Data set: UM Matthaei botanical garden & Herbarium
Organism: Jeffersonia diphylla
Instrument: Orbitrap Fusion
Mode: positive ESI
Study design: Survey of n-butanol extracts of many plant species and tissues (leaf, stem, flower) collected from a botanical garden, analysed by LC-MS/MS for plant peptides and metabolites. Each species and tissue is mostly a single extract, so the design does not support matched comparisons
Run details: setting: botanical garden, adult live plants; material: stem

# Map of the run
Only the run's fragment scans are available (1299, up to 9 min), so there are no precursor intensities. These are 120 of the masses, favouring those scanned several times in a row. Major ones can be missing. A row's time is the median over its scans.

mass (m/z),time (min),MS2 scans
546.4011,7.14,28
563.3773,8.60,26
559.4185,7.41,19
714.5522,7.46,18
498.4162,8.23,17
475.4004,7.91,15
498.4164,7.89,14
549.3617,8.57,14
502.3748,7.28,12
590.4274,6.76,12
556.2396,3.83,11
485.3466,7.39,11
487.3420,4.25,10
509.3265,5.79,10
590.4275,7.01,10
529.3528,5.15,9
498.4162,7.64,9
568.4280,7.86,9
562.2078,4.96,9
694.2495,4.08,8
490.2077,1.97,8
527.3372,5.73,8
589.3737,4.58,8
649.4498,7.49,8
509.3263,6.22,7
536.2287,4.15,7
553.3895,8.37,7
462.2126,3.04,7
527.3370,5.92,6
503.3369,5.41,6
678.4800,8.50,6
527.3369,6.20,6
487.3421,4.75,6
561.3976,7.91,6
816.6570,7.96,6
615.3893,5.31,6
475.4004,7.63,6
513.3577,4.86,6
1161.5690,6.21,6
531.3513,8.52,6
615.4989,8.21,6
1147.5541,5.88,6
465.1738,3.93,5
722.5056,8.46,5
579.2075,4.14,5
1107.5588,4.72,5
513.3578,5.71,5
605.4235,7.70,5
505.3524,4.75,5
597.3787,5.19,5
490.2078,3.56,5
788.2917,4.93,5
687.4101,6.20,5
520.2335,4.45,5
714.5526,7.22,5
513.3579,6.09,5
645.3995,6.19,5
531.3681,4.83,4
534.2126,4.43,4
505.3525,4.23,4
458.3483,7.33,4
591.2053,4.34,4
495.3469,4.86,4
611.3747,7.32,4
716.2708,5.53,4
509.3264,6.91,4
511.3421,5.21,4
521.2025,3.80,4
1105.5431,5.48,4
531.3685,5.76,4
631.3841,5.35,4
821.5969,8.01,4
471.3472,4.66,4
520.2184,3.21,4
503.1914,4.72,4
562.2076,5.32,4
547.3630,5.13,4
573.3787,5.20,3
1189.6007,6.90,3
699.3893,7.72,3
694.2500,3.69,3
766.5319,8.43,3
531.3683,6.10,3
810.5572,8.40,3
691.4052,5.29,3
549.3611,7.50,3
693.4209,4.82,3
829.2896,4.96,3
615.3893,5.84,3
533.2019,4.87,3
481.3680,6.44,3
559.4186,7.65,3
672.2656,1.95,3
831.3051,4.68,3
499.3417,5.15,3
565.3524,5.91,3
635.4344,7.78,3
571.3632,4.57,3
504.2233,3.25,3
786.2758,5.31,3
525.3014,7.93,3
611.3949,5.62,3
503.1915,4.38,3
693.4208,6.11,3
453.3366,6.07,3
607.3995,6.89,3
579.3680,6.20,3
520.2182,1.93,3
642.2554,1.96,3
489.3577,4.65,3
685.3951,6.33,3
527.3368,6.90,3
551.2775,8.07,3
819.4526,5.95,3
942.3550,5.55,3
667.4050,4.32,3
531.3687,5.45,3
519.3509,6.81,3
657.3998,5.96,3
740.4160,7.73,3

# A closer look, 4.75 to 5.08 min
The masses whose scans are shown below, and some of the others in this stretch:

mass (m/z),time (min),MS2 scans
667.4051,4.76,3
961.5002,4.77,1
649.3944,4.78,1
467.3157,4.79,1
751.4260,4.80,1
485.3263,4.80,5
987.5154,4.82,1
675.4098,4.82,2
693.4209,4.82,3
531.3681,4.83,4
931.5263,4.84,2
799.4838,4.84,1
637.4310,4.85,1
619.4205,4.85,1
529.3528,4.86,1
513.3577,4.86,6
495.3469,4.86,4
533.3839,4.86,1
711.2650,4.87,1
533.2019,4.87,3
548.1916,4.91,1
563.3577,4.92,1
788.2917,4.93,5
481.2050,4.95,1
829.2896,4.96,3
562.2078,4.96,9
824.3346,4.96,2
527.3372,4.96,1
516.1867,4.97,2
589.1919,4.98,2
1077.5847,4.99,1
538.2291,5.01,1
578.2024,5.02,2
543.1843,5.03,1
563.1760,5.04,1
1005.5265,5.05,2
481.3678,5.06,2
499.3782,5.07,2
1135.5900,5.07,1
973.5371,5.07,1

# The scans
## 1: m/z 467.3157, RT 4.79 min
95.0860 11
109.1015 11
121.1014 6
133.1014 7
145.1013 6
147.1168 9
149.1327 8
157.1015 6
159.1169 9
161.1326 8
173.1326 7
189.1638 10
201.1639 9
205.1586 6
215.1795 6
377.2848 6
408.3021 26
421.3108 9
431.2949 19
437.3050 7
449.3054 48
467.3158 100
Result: Ion formula C30H43O4+; adduct and structure open. Confidence 1.00.

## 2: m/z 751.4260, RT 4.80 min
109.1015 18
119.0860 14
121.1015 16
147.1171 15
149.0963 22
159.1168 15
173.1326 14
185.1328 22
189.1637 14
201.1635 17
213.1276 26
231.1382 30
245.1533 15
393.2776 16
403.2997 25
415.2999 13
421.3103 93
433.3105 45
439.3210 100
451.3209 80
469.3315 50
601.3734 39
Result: Ion formula C40H63O13+; adduct and structure open. Confidence 1.00.

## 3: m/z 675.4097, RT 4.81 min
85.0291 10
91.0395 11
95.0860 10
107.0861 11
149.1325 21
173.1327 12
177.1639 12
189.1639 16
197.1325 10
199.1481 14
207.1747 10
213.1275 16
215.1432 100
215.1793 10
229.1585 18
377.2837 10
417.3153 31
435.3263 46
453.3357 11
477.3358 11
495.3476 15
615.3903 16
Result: Ion formula C38H59O10+; adduct and structure open. Confidence 1.00.

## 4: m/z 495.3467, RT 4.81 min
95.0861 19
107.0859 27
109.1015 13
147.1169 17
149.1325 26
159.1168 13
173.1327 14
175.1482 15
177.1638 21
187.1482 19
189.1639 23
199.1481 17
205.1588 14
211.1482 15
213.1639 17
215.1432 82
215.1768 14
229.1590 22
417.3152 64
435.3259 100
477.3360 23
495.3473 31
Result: Ion formula C32H47O4+; adduct and structure open. Confidence 1.00. Class: Prenol lipids.

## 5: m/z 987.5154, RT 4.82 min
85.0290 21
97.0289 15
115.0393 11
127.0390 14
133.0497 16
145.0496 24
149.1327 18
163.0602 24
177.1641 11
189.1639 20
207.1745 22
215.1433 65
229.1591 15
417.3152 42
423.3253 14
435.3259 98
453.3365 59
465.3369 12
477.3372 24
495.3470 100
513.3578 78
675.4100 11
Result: Likely formula C49H78O20 ([M+H]+, ion C49H79O20+). Confidence 0.92.

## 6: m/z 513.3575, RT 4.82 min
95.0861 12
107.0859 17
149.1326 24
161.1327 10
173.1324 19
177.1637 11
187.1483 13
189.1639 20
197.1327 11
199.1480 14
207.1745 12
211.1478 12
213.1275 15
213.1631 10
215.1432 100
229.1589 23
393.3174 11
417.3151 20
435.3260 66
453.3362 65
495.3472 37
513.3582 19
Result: Ion formula C32H49O5+; adduct and structure open. Confidence 1.00.

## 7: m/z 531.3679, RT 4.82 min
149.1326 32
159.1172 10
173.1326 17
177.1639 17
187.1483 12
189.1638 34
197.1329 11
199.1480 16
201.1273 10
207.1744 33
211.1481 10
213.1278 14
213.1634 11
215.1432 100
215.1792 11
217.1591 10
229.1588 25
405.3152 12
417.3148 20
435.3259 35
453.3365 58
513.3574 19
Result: Fragments: 453.3365 C30H45O3+, 435.3259 C30H43O2+, 215.1432 C15H19O+. Ion formula C32H51O6+; adduct and structure open. Confidence 1.00.

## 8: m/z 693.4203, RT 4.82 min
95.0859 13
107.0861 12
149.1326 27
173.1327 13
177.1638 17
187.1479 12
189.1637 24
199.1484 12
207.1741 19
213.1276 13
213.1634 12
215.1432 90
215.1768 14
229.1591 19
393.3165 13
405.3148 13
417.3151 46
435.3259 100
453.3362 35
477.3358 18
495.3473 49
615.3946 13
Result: Likely formula C38H60O11 ([M+H]+, ion C38H61O11+). Confidence 0.70.

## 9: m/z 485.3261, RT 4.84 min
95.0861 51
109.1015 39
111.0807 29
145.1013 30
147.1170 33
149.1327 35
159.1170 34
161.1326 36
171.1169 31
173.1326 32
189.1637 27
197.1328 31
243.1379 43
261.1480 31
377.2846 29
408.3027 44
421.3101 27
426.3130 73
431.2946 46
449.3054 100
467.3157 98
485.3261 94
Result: Ion formula C30H45O5+; adduct and structure open. Confidence 1.00.

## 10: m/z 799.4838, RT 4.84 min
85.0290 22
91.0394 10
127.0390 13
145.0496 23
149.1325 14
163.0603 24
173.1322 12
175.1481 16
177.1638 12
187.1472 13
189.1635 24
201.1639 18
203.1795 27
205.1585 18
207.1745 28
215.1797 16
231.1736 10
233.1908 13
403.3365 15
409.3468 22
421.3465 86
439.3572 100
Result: Fragments: 439.3572 C30H47O2+, 421.3465 C30H45O+. Likely formula C42H70O14 ([M+H]+, ion C42H71O14+). Confidence 0.92.

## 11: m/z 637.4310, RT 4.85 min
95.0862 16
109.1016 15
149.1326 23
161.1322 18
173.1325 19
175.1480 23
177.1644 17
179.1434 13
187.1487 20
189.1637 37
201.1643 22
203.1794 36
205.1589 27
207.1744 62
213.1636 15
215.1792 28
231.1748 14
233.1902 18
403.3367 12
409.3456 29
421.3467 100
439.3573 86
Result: Likely formula C36H60O9 ([M+H]+, ion C36H61O9+). Confidence 0.82. Class: Prenol lipids.

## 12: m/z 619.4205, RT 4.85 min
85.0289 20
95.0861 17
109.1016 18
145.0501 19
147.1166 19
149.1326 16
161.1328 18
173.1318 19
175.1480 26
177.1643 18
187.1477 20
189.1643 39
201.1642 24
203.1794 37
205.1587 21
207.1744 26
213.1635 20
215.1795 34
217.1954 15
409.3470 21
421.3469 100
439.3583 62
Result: Elutes with scan 11, and the two masses fit one molecule, C36H60O9, as [M+H]+ there and [M+H-H2O]+ here. The ion is then C36H59O8+.

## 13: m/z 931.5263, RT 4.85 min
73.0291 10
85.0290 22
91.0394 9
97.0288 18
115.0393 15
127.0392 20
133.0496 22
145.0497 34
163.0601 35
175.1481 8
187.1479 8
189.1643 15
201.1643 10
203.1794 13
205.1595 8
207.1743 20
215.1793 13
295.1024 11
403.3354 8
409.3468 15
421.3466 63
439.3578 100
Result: Tentatively CC1(C)CCC2(CO)C(O)CC3(C)C(=CCC4C5(C)CCC(OC6OCC(O)C(O)C6OC6OC(CO)C(OC7OC(CO)C(O)C(O)C7O)C(O)C6O)C(C)(CO)C5CCC43C)C2C1 or a related isomer (C47H78O18, [M+H]+). Confidence 0.52. Class: Prenol lipids.

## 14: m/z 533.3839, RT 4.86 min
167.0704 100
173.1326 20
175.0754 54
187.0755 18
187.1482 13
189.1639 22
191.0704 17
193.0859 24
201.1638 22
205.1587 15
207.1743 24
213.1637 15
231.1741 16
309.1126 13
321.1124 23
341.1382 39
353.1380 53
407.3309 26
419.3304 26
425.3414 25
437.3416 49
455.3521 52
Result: Fragments: 175.0754 C11H11O2+, 167.0704 C9H11O3+. Tentative composition C32H53O6+. Confidence 0.80. Class: Prenol lipids.

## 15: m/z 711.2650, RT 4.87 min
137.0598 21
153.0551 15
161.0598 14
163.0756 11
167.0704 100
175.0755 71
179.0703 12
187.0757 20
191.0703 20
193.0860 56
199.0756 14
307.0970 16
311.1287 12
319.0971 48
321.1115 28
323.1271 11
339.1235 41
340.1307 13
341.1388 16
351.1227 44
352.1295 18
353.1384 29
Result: Tentative composition C37H43O14+. Confidence 0.88.

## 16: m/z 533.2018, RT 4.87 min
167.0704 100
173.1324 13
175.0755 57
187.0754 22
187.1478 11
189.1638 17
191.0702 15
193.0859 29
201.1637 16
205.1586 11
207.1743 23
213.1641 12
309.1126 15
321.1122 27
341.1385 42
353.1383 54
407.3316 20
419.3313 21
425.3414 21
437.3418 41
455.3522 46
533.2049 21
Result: Losses from the precursor: C6H12O6 to 353.1383. Candidate ion formulas, none certain: C27H33O11+ 0.32. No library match.

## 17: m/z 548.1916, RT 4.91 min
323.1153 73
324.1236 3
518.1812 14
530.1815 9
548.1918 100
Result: Losses from the precursor: H2O to 530.1815, CH2O to 518.1812. Tentative composition C30H30NO9+. Confidence 0.53.
Chance of each structure for C30H29NO9 [M+H]+: COCOc1cc2c(cc1C(=O)C(c1ccc(OC)c(OC)c1)c1nccc3cc(OC)c(OC)cc13)OCO2: 0.37; other: 0.63

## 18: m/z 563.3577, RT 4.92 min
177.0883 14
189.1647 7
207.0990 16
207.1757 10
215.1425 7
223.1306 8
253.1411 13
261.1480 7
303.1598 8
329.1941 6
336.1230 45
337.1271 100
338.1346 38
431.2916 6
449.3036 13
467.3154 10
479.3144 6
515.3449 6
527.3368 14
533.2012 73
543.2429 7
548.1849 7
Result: Losses from the precursor: 2 H2O to 527.3368. Tentative composition C32H51O8+. Confidence 0.81.

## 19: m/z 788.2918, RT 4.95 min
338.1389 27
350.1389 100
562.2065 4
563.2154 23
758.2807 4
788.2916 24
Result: Tentative composition C42H46NO14+. This ion alone may not settle the call. Confidence 0.66.

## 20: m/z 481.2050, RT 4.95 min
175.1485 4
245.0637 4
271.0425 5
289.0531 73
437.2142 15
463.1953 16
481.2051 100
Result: Assigned ions: 463.1953 C22H32NaO9+, 437.2142 C21H34NaO8+, 289.0531 C9H14NaO9+, 271.0425 C9H12NaO8+, 245.0637 C8H14NaO7+, 175.1485 C13H19+. Likely formula C22H34O10 ([M+Na]+, ion C22H34NaO10+). Confidence 0.99.
Chance of each structure for C22H34O10 [M+Na]+: CC1=CC(O)CC(C)(C)C1C=CC(C)OC1OC(COC(=O)CC(=O)O)C(O)C(O)C1O (in silico): 0.10; CC1=C(C=CC(C)O)C(C)(C)CC(OC2OC(COC(=O)CC(=O)O)C(O)C(O)C2O)C1 (in silico): 0.04; other: 0.86

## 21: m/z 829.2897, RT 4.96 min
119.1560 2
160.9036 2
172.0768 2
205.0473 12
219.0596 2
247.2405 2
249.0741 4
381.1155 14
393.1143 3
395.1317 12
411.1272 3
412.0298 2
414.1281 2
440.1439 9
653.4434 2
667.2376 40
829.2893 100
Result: Likely formula C39H50O18 ([M+Na]+, ion C39H50NaO18+). Confidence 0.97. Class: Lignan glycosides.
Chance of each structure for C39H50O18 [M+Na]+: COc1cc(C2OCC3C(c4cc(OC)c(OC(CO)C(O)c5cc(OC)c(OC6OC(CO)C(O)C(O)C6O)c(OC)c5)c(OC)c4)OCC23)cc(OC)c1O: 0.29; COc1cc(C(O)C(CO)Oc2c(OC)cc(C3OCC4C(c5cc(OC)c(OC6OC(CO)C(O)C(O)C6O)c(OC)c5)OCC34)cc2OC)cc(OC)c1O: 0.07; COc1cc(C2OCC3C(c4cc(OC)c(OC(CO)C(O)c5ccc(OC)c(OC6OC(CO)C(O)C(O)C6O)c5OC)c(OC)c4)OCC23)cc(OC)c1O (in silico): 0.03; other: 0.61

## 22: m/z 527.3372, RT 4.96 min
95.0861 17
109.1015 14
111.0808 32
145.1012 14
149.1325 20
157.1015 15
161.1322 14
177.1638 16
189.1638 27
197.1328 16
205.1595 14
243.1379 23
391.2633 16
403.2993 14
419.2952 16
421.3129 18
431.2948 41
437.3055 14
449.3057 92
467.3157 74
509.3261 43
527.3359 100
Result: Ion formula C32H47O6+; adduct and structure open. Confidence 0.99.

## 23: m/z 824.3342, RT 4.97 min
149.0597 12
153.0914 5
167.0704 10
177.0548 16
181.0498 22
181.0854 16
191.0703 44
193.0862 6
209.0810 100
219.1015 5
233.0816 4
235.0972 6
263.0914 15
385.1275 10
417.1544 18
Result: Appears at about the same time as scan 21, and the two masses fit one molecule, C39H50O18, as [M+Na]+ there and [M+NH4]+ here. The ion is then C39H54NO18+.
Chance of each structure for C39H50O18 [M+NH4]+: COc1cc(C2OCC3C(c4cc(OC)c(OC(CO)C(O)c5cc(OC)c(OC6OC(CO)C(O)C(O)C6O)c(OC)c5)c(OC)c4)OCC23)cc(OC)c1O: 0.09; COc1cc(C(O)C(CO)Oc2c(OC)cc(C3OCC4C(c5cc(OC)c(OC6OC(CO)C(O)C(O)C6O)c(OC)c5)OCC34)cc2OC)cc(OC)c1O: 0.07; other: 0.84

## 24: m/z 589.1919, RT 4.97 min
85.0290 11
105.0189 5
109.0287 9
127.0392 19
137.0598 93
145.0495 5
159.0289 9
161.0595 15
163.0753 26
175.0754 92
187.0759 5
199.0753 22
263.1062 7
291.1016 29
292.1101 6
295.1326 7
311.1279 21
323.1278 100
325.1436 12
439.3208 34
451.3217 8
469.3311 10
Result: Ion formula C29H33O13+; adduct and structure open. Confidence 0.99.

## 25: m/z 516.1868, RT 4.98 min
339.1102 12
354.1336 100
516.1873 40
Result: Losses from the precursor: C6H10O5 to 354.1336. Tentative composition C26H30NO10+. Confidence 0.67.

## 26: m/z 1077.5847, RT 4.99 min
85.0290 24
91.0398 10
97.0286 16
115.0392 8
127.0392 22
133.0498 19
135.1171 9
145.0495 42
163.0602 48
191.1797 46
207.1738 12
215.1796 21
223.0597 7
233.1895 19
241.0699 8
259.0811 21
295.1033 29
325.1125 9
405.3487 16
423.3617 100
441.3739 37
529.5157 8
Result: Likely formula C53H88O22 ([M+H]+, ion C53H89O22+). Confidence 0.92.

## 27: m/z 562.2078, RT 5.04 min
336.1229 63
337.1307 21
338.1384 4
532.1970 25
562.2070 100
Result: Losses from the precursor: CH2O to 532.1970. Candidate ion formulas, none certain: C31H32NO9+ 0.76. If right, neutral C31H31NO9, [M+H]+. Under C31H32NO9+: assigned ions: 532.1970 C30H30NO8+, 338.1384 C20H20NO4+, 336.1229 C20H18NO4+. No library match.

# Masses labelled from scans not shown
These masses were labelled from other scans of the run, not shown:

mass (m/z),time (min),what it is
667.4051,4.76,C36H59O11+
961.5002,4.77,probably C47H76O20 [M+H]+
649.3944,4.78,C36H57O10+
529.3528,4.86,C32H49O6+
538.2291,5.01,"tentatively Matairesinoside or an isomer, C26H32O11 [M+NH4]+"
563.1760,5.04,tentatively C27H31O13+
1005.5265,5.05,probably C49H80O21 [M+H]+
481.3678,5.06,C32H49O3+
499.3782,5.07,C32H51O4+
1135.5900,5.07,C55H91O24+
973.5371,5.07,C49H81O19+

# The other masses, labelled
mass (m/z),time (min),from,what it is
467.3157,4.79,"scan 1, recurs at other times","C30H43O4+ (perhaps background, or a peak's tail)"
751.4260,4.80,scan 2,C40H63O13+
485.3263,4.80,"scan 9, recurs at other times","C30H45O5+ (perhaps background, or a peak's tail)"
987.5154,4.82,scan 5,probably C49H78O20 [M+H]+
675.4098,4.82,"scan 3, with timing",probably [M+H-H2O]+ of the molecule that gives 693.4209 (C38H60O11)
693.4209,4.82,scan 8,probably C38H60O11 [M+H]+
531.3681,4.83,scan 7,C32H51O6+
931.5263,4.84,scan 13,"tentatively CC1(C)CCC2(CO)C(O)CC3(C)C(=CCC4C5(C)CCC(OC6OCC(O)C(O)C6OC6OC(CO)C(OC7OC(CO)C(O)C(O)C7O)C(O)C6O)C(C)(CO)C5CCC43C)C2C1 or an isomer, C47H78O18 [M+H]+"
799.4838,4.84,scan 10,probably C42H70O14 [M+H]+
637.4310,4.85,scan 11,probably C36H60O9 [M+H]+
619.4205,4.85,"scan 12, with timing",probably [M+H-H2O]+ of the molecule that gives 637.4310 (C36H60O9)
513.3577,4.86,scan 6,C32H49O5+
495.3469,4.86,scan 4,C32H47O4+
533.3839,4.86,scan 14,tentatively C32H53O6+
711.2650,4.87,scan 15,tentatively C37H43O14+
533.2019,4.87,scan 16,not assigned
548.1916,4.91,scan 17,tentatively C30H30NO9+
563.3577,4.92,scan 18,tentatively C32H51O8+
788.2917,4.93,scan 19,tentatively C42H46NO14+
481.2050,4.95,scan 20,probably C22H34O10 [M+Na]+
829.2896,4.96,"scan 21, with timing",probably [M+Na]+ of the molecule that gives 824.3346 (C39H50O18)
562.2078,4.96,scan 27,not assigned
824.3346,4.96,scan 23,probably C39H50O18 [M+NH4]+
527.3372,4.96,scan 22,C32H47O6+
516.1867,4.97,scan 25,tentatively C26H30NO10+
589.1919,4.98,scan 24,C29H33O13+
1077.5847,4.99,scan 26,probably C53H88O22 [M+H]+
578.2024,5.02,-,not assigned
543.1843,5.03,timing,probably [M+Na]+ of the molecule that gives 538.2291 (tentatively Matairesinoside or an isomer)

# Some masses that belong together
- At 4.82 min, 2 masses probably come from one molecule, C38H60O11: 693.4209 [M+H]+ and 675.4098 [M+H-H2O]+.
- At 4.85 min, 2 masses probably come from one molecule, C36H60O9: 637.4310 [M+H]+ and 619.4205 [M+H-H2O]+.
- At 4.96 min, 2 masses probably come from one molecule, C39H50O18: 824.3346 [M+NH4]+ and 829.2896 [M+Na]+.
- At 5.01 min, 2 masses probably come from one molecule, tentatively Matairesinoside or an isomer (C26H32O11): 538.2291 [M+NH4]+ and 543.1843 [M+Na]+.